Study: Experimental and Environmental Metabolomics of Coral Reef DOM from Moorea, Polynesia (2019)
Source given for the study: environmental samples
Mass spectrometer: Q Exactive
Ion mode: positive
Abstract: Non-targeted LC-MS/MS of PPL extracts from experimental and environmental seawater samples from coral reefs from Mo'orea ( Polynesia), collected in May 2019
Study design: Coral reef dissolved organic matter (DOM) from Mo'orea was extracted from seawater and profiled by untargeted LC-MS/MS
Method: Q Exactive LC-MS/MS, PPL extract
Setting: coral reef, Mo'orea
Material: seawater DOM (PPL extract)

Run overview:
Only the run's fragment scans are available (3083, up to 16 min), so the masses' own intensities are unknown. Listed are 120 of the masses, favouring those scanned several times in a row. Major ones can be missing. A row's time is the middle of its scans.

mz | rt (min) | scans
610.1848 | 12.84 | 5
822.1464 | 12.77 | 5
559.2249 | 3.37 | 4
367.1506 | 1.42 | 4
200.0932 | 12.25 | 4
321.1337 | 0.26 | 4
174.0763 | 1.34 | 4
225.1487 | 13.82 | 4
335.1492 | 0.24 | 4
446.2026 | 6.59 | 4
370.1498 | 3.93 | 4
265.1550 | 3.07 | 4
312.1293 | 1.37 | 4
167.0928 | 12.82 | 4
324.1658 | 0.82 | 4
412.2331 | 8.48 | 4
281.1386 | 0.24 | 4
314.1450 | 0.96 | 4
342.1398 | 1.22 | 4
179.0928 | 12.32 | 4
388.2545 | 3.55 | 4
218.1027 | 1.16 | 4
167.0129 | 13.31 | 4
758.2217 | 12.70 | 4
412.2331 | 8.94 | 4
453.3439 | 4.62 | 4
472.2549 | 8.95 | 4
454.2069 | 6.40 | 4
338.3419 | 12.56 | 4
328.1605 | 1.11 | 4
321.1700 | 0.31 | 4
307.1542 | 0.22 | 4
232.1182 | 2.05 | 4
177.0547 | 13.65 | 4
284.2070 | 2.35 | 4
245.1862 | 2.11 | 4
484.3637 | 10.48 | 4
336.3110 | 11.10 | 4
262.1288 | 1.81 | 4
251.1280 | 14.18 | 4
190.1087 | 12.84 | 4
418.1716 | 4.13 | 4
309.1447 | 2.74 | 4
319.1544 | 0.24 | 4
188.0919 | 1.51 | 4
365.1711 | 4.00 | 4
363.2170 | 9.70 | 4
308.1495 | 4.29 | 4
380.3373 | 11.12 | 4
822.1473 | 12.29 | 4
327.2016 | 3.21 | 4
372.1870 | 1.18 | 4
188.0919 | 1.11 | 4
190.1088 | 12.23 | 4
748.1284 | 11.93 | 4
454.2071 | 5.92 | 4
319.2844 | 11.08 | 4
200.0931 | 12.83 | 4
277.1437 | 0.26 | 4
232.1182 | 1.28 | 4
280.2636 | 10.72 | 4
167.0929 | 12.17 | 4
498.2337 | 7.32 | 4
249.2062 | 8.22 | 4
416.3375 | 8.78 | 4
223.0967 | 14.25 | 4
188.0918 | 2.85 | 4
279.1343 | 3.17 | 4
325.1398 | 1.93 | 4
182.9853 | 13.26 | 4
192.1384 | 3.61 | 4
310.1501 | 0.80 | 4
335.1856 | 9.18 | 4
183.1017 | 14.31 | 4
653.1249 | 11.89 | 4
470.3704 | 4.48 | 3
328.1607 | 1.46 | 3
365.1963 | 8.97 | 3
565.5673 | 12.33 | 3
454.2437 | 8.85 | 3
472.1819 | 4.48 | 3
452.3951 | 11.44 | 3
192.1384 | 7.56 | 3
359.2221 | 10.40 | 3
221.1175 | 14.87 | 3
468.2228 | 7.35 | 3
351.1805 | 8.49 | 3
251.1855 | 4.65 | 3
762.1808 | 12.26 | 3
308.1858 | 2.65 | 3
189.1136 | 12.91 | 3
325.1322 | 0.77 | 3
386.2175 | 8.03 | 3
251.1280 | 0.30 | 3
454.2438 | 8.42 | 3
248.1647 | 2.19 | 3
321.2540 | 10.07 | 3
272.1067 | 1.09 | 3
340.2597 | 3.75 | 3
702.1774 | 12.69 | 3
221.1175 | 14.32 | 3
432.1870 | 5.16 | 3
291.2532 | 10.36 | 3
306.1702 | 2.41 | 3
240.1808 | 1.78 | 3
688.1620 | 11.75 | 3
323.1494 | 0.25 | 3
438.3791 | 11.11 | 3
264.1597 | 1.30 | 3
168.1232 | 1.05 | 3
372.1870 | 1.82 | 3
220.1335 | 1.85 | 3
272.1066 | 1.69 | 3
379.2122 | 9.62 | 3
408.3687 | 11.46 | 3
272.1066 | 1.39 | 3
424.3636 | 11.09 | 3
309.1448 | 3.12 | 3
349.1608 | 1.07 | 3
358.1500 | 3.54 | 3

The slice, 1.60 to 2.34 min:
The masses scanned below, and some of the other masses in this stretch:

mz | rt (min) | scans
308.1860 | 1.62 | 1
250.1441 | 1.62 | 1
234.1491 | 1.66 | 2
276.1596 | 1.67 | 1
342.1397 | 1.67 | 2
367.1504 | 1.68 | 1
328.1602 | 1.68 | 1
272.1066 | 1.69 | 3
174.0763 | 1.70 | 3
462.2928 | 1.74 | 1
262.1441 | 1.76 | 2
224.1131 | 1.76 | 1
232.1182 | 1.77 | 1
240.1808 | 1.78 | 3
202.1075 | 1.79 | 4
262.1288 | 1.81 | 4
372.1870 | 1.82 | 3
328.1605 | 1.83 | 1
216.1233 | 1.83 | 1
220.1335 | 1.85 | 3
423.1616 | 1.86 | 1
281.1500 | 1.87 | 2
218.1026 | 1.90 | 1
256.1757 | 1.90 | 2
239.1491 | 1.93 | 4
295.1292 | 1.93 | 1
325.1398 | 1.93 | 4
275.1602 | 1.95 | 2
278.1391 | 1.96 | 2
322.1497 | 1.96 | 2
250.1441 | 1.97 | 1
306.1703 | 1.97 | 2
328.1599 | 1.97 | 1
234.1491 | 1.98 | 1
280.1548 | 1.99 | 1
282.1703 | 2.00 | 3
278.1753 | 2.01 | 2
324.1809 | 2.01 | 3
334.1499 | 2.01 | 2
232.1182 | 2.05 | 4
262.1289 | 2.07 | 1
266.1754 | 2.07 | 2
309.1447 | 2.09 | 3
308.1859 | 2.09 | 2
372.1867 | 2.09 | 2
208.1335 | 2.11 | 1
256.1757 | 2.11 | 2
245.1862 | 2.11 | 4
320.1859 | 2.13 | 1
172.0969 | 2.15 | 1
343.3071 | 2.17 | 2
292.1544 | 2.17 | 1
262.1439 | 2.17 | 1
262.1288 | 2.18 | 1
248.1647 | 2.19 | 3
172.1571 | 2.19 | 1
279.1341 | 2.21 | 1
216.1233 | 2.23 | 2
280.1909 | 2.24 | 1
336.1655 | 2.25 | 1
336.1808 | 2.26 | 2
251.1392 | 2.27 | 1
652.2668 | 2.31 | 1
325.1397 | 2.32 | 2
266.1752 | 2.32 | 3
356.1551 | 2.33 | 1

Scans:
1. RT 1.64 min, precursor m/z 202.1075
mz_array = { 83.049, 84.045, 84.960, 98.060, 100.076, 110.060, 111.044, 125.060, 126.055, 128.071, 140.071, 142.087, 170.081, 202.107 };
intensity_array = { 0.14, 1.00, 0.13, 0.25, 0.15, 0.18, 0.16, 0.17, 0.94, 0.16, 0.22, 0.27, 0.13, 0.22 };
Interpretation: Composition C9H16NO4+; not identified further.
Assigned peaks: 83.049: C5H7O+ | 84.045: C4H6NO+ | 98.060: C5H8NO+ | 100.076: C5H10NO+ | 110.060: C6H8NO+ loss of C3H8O3 | 111.044: C6H7O2+ loss of C3H9NO2 | 125.060: C7H9O2+ loss of C2H7NO2 | 126.055: C6H8NO2+ loss of C3H8O2 | 128.071: C6H10NO2+ loss of C3H6O2 | 140.071: C7H10NO2+ loss of C2H6O2 | 142.087: C7H12NO2+ loss of C2H4O2 | 170.081: C8H12NO3+ loss of CH4O | 202.107: precursor

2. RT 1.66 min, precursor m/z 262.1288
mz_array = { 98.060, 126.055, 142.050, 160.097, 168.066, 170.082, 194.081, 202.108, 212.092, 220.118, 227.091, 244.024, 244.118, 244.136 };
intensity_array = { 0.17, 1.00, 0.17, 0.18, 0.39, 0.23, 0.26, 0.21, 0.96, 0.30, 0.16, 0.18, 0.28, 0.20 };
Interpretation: Composition C11H20NO6+; not identified further.
Assigned peaks: 98.060: C5H8NO+ | 126.055: C6H8NO2+ | 142.050: C6H8NO3+ | 160.097: C7H14NO3+ | 168.066: C8H10NO3+ | 170.082: C8H12NO3+ loss of C3H8O3 | 194.081: C10H12NO3+ | 202.108: C9H16NO4+ loss of C2H4O2 | 212.092: C10H14NO4+ | 220.118: C9H18NO5+ loss of C2H2O | 227.091: C11H15O5+ loss of H2O + NH3 | 244.118: C11H18NO5+ loss of H2O

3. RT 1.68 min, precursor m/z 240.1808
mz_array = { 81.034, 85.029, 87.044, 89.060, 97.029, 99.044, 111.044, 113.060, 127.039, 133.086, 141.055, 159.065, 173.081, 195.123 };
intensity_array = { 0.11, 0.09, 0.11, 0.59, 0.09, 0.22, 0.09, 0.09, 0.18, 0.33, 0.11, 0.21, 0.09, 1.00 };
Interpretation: C10H26NO5+; most likely C10H22O5 as [M+NH4]+. No structure assigned.
Assigned peaks: 81.034: C5H5O+ | 85.029: C4H5O2+ | 87.044: C4H7O2+ | 89.060: C4H9O2+ | 97.029: C5H5O2+ | 99.044: C5H7O2+ | 111.044: C6H7O2+ | 113.060: C6H9O2+ | 195.123: C8H19O5+ loss of C2H7N

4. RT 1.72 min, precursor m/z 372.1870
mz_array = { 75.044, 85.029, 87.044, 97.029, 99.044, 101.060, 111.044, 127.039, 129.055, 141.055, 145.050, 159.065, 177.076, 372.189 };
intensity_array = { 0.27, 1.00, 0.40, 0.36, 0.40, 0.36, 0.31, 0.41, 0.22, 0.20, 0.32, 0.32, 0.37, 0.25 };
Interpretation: C14H30NO10+; most likely C14H26O10 as [M+NH4]+. No structure assigned.
Assigned peaks: 75.044: C3H7O2+ | 85.029: C4H5O2+ | 87.044: C4H7O2+ | 97.029: C5H5O2+ | 99.044: C5H7O2+ | 101.060: C5H9O2+ | 111.044: C6H7O2+ | 127.039: C6H7O3+ | 129.055: C6H9O3+ | 141.055: C7H9O3+ | 145.050: C6H9O4+ | 159.065: C7H11O4+ | 177.076: C7H13O5+ | 372.189: precursor

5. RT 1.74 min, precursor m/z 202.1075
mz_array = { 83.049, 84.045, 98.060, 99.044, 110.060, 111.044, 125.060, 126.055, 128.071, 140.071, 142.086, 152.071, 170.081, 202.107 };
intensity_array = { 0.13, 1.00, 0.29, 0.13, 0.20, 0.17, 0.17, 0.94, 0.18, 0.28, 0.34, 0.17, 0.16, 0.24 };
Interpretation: Composition C9H16NO4+; not identified further.
Assigned peaks: 83.049: C5H7O+ | 84.045: C4H6NO+ | 98.060: C5H8NO+ | 99.044: C5H7O2+ | 110.060: C6H8NO+ loss of C3H8O3 | 111.044: C6H7O2+ loss of C3H9NO2 | 125.060: C7H9O2+ loss of C2H7NO2 | 126.055: C6H8NO2+ loss of C3H8O2 | 128.071: C6H10NO2+ loss of C3H6O2 | 140.071: C7H10NO2+ loss of C2H6O2 | 142.086: C7H12NO2+ loss of C2H4O2 | 152.071: C8H10NO2+ | 170.081: C8H12NO3+ loss of CH4O | 202.107: precursor

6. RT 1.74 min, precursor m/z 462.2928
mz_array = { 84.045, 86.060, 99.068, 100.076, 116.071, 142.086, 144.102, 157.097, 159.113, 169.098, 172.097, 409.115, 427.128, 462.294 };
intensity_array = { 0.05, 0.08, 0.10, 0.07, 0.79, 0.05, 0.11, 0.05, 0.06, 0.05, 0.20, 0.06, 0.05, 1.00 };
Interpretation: Small ions: 172.097 C8H14NO3+, 169.098 C8H13N2O2+, 159.113 C7H15N2O2+, 157.097 C7H13N2O2+, 144.102 C7H14NO2+, 142.086 C7H12NO2+, 116.071 C5H10NO2+, 100.076 C5H10NO+, 86.060 C4H8NO+, 84.045 C4H6NO+. Ranked ion formulas (unconfirmed): C20H40N5O7+ 0.11.

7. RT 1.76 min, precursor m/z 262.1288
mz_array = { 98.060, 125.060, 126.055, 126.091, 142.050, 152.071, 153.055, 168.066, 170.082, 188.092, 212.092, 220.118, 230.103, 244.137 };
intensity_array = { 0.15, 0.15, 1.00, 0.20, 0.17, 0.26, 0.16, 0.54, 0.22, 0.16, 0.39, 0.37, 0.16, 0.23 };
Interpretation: Composition C11H20NO6+; not identified further.
Assigned peaks: 98.060: C5H8NO+ | 125.060: C7H9O2+ | 126.055: C6H8NO2+ | 126.091: C7H12NO+ | 142.050: C6H8NO3+ | 152.071: C8H10NO2+ | 153.055: C8H9O3+ | 168.066: C8H10NO3+ | 170.082: C8H12NO3+ loss of C3H8O3 | 188.092: C8H14NO4+ loss of C3H6O2 | 212.092: C10H14NO4+ | 220.118: C9H18NO5+ loss of C2H2O | 230.103: C10H16NO5+ loss of CH4O

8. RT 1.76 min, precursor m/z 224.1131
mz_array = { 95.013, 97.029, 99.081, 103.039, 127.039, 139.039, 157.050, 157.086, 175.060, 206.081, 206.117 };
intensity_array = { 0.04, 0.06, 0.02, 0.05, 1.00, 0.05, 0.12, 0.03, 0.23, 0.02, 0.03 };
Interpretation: C8H18NO6+; most likely C8H14O6 as [M+NH4]+. No structure assigned.
Assigned peaks: 95.013: C5H3O2+ | 97.029: C5H5O2+ | 103.039: C4H7O3+ | 127.039: C6H7O3+ | 139.039: C7H7O3+ | 157.050: C7H9O4+ | 175.060: C7H11O5+

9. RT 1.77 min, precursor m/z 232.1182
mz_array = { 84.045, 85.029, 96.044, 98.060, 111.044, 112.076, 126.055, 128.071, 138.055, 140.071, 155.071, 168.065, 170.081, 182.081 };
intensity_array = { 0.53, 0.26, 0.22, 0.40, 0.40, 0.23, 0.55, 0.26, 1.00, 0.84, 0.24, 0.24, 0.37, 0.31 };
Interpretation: Composition C10H18NO5+; not identified further.
Assigned peaks: 84.045: C4H6NO+ | 85.029: C4H5O2+ | 96.044: C5H6NO+ | 98.060: C5H8NO+ | 111.044: C6H7O2+ | 112.076: C6H10NO+ | 126.055: C6H8NO2+ | 128.071: C6H10NO2+ | 138.055: C7H8NO2+ | 140.071: C7H10NO2+ loss of C3H8O3 | 155.071: C8H11O3+ loss of C2H7NO2 | 168.065: C8H10NO3+ | 170.081: C8H12NO3+ loss of C2H6O2 | 182.081: C9H12NO3+

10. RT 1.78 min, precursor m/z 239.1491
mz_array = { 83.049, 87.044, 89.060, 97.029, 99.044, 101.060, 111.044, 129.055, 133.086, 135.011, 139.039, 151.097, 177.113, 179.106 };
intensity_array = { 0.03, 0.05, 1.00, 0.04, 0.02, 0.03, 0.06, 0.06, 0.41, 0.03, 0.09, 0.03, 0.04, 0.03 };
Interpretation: Likely pentaethylene glycol, OCCOCCOCCOCCOCCO (C10H22O6, [M+H]+).
Assigned peaks: 87.044: C4H7O2+ | 89.060: C4H9O2+ from *CCOCCO | 111.044: C6H7O2+ | 129.055: C6H9O3+ | 133.086: C6H13O3+ from *CCOCCOCCO
Ranked candidates for C10H22O6 [M+H]+: pentaethylene glycol, OCCOCCOCCOCCOCCO (82%) | other (18%)

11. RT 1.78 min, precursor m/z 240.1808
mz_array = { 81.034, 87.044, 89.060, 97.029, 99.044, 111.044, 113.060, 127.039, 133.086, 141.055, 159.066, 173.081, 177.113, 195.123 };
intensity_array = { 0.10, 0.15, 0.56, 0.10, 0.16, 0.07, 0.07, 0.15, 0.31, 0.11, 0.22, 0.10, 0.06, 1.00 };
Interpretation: C10H26NO5+; most likely C10H22O5 as [M+NH4]+. No structure assigned.
Assigned peaks: 81.034: C5H5O+ | 87.044: C4H7O2+ | 89.060: C4H9O2+ | 97.029: C5H5O2+ | 99.044: C5H7O2+ | 111.044: C6H7O2+ | 113.060: C6H9O2+ | 177.113: C8H17O4+ | 195.123: C8H19O5+ loss of C2H7N

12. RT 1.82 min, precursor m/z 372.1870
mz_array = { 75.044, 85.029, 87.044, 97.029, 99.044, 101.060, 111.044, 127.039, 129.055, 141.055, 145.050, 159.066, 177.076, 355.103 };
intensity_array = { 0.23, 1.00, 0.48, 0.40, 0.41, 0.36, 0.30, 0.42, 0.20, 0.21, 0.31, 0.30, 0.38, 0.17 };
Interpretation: C14H30NO10+; most likely C14H26O10 as [M+NH4]+. No structure assigned.
Assigned peaks: 75.044: C3H7O2+ | 85.029: C4H5O2+ | 87.044: C4H7O2+ | 97.029: C5H5O2+ | 99.044: C5H7O2+ | 101.060: C5H9O2+ | 111.044: C6H7O2+ | 127.039: C6H7O3+ | 129.055: C6H9O3+ | 141.055: C7H9O3+ | 145.050: C6H9O4+ | 159.066: C7H11O4+ | 177.076: C7H13O5+

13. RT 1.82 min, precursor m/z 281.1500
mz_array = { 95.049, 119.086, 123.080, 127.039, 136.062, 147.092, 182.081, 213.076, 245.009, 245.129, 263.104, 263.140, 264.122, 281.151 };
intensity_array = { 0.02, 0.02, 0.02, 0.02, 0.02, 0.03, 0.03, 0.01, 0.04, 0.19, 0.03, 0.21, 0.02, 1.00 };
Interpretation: Ion formula probably C14H21N2O4+.
Assigned peaks: 95.049: C6H7O+ | 119.086: C9H11+ | 123.080: C8H11O+ | 127.039: C6H7O3+ | 147.092: C9H11N2+ | 182.081: C9H12NO3+ loss of C5H9NO | 245.129: C14H17N2O2+ loss of 2 H2O | 263.140: C14H19N2O3+ loss of H2O | 281.151: precursor

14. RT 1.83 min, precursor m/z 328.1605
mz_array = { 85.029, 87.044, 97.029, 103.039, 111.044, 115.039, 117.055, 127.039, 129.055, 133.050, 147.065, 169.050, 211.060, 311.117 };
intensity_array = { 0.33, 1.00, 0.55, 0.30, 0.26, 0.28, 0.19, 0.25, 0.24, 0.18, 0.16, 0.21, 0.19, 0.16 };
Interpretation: C12H26NO9+; most likely C12H22O9 as [M+NH4]+. No structure assigned.
Assigned peaks: 85.029: C4H5O2+ | 87.044: C4H7O2+ | 97.029: C5H5O2+ | 103.039: C4H7O3+ | 111.044: C6H7O2+ | 115.039: C5H7O3+ | 117.055: C5H9O3+ | 127.039: C6H7O3+ | 129.055: C6H9O3+ | 133.050: C5H9O4+ | 147.065: C6H11O4+ | 169.050: C8H9O4+ | 211.060: C10H11O5+

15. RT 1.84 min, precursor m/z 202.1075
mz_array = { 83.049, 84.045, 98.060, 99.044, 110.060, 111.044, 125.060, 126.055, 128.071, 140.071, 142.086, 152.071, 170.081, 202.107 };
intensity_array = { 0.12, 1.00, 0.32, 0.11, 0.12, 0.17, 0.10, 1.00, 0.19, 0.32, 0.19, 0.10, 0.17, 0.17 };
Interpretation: Composition C9H16NO4+; not identified further.
Assigned peaks: 83.049: C5H7O+ | 84.045: C4H6NO+ | 98.060: C5H8NO+ | 99.044: C5H7O2+ | 110.060: C6H8NO+ loss of C3H8O3 | 111.044: C6H7O2+ loss of C3H9NO2 | 125.060: C7H9O2+ loss of C2H7NO2 | 126.055: C6H8NO2+ loss of C3H8O2 | 128.071: C6H10NO2+ loss of C3H6O2 | 140.071: C7H10NO2+ loss of C2H6O2 | 142.086: C7H12NO2+ loss of C2H4O2 | 152.071: C8H10NO2+ | 170.081: C8H12NO3+ loss of CH4O | 202.107: precursor

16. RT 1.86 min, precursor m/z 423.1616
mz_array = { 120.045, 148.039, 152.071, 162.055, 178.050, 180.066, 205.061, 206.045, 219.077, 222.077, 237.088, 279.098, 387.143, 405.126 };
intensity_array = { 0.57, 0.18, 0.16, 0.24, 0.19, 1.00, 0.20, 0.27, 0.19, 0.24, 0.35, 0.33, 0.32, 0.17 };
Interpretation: Small ions: 152.071 C8H10NO2+. Ranked ion formulas (unconfirmed): C16H27N2O11+ 0.46.

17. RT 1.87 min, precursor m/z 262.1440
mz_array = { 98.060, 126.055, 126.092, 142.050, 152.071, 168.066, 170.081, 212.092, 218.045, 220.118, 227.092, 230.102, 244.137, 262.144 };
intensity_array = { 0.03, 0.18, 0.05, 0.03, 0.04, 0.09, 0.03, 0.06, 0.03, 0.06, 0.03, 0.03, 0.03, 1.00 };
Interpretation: Composition C15H20NO3+; not identified further.
Assigned peaks: 98.060: C5H8NO+ | 126.055: C6H8NO2+ | 126.092: C7H12NO+ | 142.050: C6H8NO3+ | 152.071: C8H10NO2+ | 168.066: C8H10NO3+ loss of C7H10 | 170.081: C8H12NO3+ loss of C7H8 | 262.144: precursor

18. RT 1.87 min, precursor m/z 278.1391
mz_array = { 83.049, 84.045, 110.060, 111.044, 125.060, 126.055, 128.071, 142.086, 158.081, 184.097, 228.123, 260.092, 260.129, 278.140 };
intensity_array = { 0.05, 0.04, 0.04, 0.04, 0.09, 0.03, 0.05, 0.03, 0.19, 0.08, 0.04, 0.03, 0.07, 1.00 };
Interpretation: Composition C15H20NO4+; not identified further.
Assigned peaks: 83.049: C5H7O+ | 84.045: C4H6NO+ | 110.060: C6H8NO+ | 111.044: C6H7O2+ | 125.060: C7H9O2+ | 126.055: C6H8NO2+ | 128.071: C6H10NO2+ | 142.086: C7H12NO2+ | 158.081: C7H12NO3+ | 184.097: C9H14NO3+ loss of C6H6O | 228.123: C11H18NO4+ loss of C4H2 | 260.129: C15H18NO3+ loss of H2O | 278.140: precursor

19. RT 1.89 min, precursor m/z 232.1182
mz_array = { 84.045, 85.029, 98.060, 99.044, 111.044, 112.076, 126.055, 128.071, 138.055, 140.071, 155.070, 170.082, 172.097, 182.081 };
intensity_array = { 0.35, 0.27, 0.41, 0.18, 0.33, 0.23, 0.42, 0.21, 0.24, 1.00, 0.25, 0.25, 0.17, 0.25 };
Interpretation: Composition C10H18NO5+; not identified further.
Assigned peaks: 84.045: C4H6NO+ | 85.029: C4H5O2+ | 98.060: C5H8NO+ | 99.044: C5H7O2+ | 111.044: C6H7O2+ | 112.076: C6H10NO+ | 126.055: C6H8NO2+ | 128.071: C6H10NO2+ | 138.055: C7H8NO2+ | 140.071: C7H10NO2+ loss of C3H8O3 | 155.070: C8H11O3+ loss of C2H7NO2 | 170.082: C8H12NO3+ loss of C2H6O2 | 172.097: C8H14NO3+ loss of C2H4O2 | 182.081: C9H12NO3+

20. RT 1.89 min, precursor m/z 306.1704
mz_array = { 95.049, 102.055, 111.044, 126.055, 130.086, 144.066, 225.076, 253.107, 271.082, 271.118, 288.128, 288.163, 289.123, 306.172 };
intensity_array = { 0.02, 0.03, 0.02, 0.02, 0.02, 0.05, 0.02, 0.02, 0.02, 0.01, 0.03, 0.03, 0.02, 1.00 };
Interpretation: Composition C17H24NO4+; not identified further.
Assigned peaks: 95.049: C6H7O+ | 102.055: C4H8NO2+ | 111.044: C6H7O2+ | 126.055: C6H8NO2+ | 130.086: C6H12NO2+ | 144.066: C6H10NO3+ | 306.172: precursor

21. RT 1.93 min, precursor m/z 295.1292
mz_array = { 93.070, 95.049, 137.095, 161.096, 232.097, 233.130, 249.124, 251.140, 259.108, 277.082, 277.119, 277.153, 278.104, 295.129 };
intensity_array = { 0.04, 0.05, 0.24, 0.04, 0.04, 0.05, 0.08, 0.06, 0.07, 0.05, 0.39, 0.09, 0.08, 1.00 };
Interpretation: Ion formula probably C14H19N2O5+.
Assigned peaks: 93.070: C7H9+ | 95.049: C6H7O+ | 161.096: C11H13O+ | 232.097: C13H14NO3+ loss of CH5NO2 | 233.130: C13H17N2O2+ loss of CH2O3 | 249.124: C13H17N2O3+ loss of CH2O2 | 251.140: C13H19N2O3+ loss of CO2 | 259.108: C14H15N2O3+ loss of 2 H2O | 277.119: C14H17N2O4+ loss of H2O | 278.104: C14H16NO5+ loss of NH3 | 295.129: precursor

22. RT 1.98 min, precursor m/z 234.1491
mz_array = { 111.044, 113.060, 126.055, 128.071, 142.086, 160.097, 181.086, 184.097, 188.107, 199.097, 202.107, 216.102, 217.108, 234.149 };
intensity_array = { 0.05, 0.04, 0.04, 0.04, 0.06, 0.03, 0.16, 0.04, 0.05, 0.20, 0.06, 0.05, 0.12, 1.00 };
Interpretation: Composition C14H20NO2+; not identified further. A better scan would help confirm this.

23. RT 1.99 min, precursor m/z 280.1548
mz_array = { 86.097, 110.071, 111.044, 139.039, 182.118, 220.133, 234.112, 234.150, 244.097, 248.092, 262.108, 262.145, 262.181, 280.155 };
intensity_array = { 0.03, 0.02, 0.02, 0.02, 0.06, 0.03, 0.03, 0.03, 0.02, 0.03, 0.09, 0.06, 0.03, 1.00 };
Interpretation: Ion formula probably C15H22NO4+.
Assigned peaks: 86.097: C5H12N+ | 111.044: C6H7O2+ | 139.039: C7H7O3+ | 182.118: C10H16NO2+ loss of C5H6O2 | 220.133: C13H18NO2+ loss of C2H4O2 | 234.112: C13H16NO3+ loss of C2H6O | 234.150: C14H20NO2+ loss of CH2O2 | 262.145: C15H20NO3+ loss of H2O | 280.155: precursor

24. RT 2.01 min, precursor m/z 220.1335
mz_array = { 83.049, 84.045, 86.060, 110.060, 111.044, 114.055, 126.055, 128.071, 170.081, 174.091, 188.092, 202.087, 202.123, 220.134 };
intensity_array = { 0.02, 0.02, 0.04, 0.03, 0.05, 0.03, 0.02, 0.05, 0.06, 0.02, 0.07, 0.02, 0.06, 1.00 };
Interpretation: C13H18NO2+; most likely C13H17NO2 as [M+H]+. No structure assigned.
Assigned peaks: 83.049: C5H7O+ | 84.045: C4H6NO+ | 86.060: C4H8NO+ | 110.060: C6H8NO+ | 111.044: C6H7O2+ | 114.055: C5H8NO2+ | 126.055: C6H8NO2+ loss of C7H10 | 128.071: C6H10NO2+ loss of C7H8 | 174.091: C11H12NO+ loss of C2H6O | 202.123: C13H16NO+ loss of H2O | 220.134: precursor

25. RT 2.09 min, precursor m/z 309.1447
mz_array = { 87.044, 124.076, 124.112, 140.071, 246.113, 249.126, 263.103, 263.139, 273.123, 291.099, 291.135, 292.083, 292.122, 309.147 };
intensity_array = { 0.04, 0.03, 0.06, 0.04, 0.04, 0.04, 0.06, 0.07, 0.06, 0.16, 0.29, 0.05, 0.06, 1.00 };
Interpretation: Precursor loses H2O to 291.135, 2 H2O to 273.123, CH2O2 to 263.139, C2H6O to 263.103. Small ions: 140.071 C7H10NO2+, 124.112 C8H14N+, 124.076 C7H10NO+, 87.044 C4H7O2+.

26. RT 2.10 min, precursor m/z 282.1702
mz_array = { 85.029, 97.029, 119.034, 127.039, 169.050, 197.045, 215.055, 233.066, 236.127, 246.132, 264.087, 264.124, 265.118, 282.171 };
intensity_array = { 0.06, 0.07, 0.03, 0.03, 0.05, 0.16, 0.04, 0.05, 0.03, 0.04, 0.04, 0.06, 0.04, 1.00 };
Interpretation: Ion formula probably C15H24NO4+.

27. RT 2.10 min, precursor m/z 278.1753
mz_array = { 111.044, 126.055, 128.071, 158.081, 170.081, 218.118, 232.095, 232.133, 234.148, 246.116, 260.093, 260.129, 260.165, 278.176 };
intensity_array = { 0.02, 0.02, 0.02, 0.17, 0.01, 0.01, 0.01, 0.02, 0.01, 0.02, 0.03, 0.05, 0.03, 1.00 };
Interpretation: Ion formula probably C16H24NO3+.
Assigned peaks: 111.044: C6H7O2+ | 126.055: C6H8NO2+ | 128.071: C6H10NO2+ | 158.081: C7H12NO3+ | 170.081: C8H12NO3+ | 218.118: C13H16NO2+ loss of C3H8O | 232.133: C14H18NO2+ loss of C2H6O | 260.165: C16H22NO2+ loss of H2O | 278.176: precursor

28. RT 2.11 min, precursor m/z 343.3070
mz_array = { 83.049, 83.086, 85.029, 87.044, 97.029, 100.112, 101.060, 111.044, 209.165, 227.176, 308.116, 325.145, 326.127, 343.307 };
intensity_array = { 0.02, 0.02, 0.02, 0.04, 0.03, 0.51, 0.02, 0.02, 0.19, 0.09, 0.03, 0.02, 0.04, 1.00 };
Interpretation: Tentatively N,N'-bis(6-aminohexyl)hexanediamide, NCCCCCCNC(=O)CCCCC(=O)NCCCCCCN (C18H38N4O2, [M+H]+).
Assigned peaks: 83.049: C5H7O+ | 85.029: C4H5O2+ | 87.044: C4H7O2+ | 97.029: C5H5O2+ | 100.112: C6H14N+ | 111.044: C6H7O2+ | 227.176: C12H23N2O2+ | 343.307: precursor
Ranked candidates for C18H38N4O2 [M+H]+: N,N'-bis(6-aminohexyl)hexanediamide, NCCCCCCNC(=O)CCCCC(=O)NCCCCCCN (54%) | other (46%)

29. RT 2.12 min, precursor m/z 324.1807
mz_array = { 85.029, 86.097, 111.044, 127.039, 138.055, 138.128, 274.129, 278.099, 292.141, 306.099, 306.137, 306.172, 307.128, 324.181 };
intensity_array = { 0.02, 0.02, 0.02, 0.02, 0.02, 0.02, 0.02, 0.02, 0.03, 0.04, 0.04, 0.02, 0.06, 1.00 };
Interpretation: C17H26NO5+; most likely C17H25NO5 as [M+H]+. No structure assigned.
Assigned peaks: 85.029: C4H5O2+ | 86.097: C5H12N+ | 111.044: C6H7O2+ | 127.039: C6H7O3+ | 138.055: C7H8NO2+ | 138.128: C9H16N+ | 324.181: precursor

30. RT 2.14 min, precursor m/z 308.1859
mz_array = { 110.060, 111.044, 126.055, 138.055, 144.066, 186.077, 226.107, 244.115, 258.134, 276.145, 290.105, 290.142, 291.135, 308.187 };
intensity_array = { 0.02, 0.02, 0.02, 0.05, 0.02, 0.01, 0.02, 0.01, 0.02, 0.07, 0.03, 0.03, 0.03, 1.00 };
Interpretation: Ion formula probably C17H26NO4+. A better scan would help confirm this.
Assigned peaks: 110.060: C6H8NO+ | 111.044: C6H7O2+ | 126.055: C6H8NO2+ | 138.055: C7H8NO2+ | 144.066: C6H10NO3+ | 186.077: C8H12NO4+ | 226.107: C11H16NO4+ loss of C6H10 | 308.187: precursor

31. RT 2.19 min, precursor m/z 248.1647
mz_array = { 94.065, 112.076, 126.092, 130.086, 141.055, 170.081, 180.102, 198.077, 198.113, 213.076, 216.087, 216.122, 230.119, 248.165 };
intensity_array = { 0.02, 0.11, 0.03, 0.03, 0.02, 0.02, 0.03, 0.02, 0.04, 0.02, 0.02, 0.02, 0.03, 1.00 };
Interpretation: Composition C15H22NO2+; not identified further.
Assigned peaks: 94.065: C6H8N+ | 112.076: C6H10NO+ | 126.092: C7H12NO+ | 130.086: C6H12NO2+ | 180.102: C10H14NO2+ loss of C5H8 | 248.165: precursor

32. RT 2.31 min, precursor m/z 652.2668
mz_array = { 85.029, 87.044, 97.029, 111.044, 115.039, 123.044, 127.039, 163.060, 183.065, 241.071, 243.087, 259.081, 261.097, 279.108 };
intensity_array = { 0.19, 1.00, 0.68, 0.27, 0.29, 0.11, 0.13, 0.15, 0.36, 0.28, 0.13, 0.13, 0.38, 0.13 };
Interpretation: C24H46NO19+; most likely C24H42O19 as [M+NH4]+. No structure assigned.
Assigned peaks: 85.029: C4H5O2+ | 87.044: C4H7O2+ | 97.029: C5H5O2+ | 111.044: C6H7O2+ | 115.039: C5H7O3+ | 123.044: C7H7O2+ | 127.039: C6H7O3+ | 163.060: C6H11O5+ | 183.065: C9H11O4+ | 241.071: C11H13O6+ | 243.087: C11H15O6+ | 259.081: C11H15O7+ | 261.097: C11H17O7+ | 279.108: C11H19O8+

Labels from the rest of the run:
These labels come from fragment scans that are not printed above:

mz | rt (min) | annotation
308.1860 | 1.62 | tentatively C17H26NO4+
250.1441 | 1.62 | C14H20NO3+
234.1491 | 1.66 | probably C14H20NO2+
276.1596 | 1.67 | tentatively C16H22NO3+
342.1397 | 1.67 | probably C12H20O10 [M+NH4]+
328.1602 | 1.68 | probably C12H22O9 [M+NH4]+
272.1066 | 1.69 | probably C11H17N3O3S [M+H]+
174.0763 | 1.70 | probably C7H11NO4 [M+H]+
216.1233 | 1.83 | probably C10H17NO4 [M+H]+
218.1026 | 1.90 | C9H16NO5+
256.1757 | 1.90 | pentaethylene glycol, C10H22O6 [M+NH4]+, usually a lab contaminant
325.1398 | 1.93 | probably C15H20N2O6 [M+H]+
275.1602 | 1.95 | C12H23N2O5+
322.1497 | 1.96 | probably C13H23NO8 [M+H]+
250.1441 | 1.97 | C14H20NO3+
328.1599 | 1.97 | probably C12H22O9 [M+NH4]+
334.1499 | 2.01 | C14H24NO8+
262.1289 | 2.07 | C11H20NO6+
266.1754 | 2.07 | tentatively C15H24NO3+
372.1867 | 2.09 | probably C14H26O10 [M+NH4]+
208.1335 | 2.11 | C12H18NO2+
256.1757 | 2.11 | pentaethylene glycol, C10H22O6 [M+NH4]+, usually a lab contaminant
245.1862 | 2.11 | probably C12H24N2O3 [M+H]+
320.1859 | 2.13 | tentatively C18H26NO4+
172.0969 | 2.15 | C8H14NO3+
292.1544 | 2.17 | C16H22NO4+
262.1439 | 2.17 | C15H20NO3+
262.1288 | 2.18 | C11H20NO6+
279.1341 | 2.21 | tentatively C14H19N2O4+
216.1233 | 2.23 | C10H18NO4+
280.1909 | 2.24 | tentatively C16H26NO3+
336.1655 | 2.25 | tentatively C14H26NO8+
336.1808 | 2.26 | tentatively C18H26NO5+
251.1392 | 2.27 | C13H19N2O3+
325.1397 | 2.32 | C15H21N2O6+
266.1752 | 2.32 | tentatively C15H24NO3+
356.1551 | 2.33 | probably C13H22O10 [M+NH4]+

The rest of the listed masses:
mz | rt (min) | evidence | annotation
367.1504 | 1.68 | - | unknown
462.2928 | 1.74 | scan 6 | unknown
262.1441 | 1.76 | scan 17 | C15H20NO3+
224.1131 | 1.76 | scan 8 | probably C8H14O6 [M+NH4]+
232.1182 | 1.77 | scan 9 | C10H18NO5+
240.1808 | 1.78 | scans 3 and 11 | probably C10H22O5 [M+NH4]+
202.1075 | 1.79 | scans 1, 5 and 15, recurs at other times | C9H16NO4+ (perhaps background, or a peak's tail)
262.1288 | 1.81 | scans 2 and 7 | C11H20NO6+
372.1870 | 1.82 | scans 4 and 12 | probably C14H26O10 [M+NH4]+
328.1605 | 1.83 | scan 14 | probably C12H22O9 [M+NH4]+
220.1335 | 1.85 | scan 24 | probably C13H17NO2 [M+H]+
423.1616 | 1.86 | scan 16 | unknown
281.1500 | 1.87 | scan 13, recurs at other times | tentatively C14H21N2O4+ (perhaps background, or a peak's tail)
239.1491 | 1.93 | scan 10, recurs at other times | likely pentaethylene glycol, C10H22O6 [M+H]+, usually a lab contaminant (perhaps background, or a peak's tail)
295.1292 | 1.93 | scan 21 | tentatively C14H19N2O5+
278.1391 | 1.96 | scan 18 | C15H20NO4+
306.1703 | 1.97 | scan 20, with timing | probably [M+H-H2O]+ of the molecule that gives 324.1809 (C17H25NO5)
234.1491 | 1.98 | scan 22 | probably C14H20NO2+
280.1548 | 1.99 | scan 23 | tentatively C15H22NO4+
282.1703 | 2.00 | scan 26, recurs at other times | tentatively C15H24NO4+ (perhaps background, or a peak's tail)
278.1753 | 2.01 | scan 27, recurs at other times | tentatively C16H24NO3+ (perhaps background, or a peak's tail)
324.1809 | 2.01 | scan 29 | probably C17H25NO5 [M+H]+
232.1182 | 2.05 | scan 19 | C10H18NO5+
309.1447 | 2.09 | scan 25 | unknown
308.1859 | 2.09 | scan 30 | tentatively C17H26NO4+
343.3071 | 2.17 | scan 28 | tentatively N,N'-bis(6-aminohexyl)hexanediamide, C18H38N4O2 [M+H]+, usually a lab contaminant
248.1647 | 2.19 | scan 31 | C15H22NO2+
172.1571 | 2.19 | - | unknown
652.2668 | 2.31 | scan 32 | probably C24H42O19 [M+NH4]+

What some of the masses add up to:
- At 2.01 min, 2 masses probably come from one molecule, C17H25NO5: 324.1809 [M+H]+ and 306.1703 [M+H-H2O]+.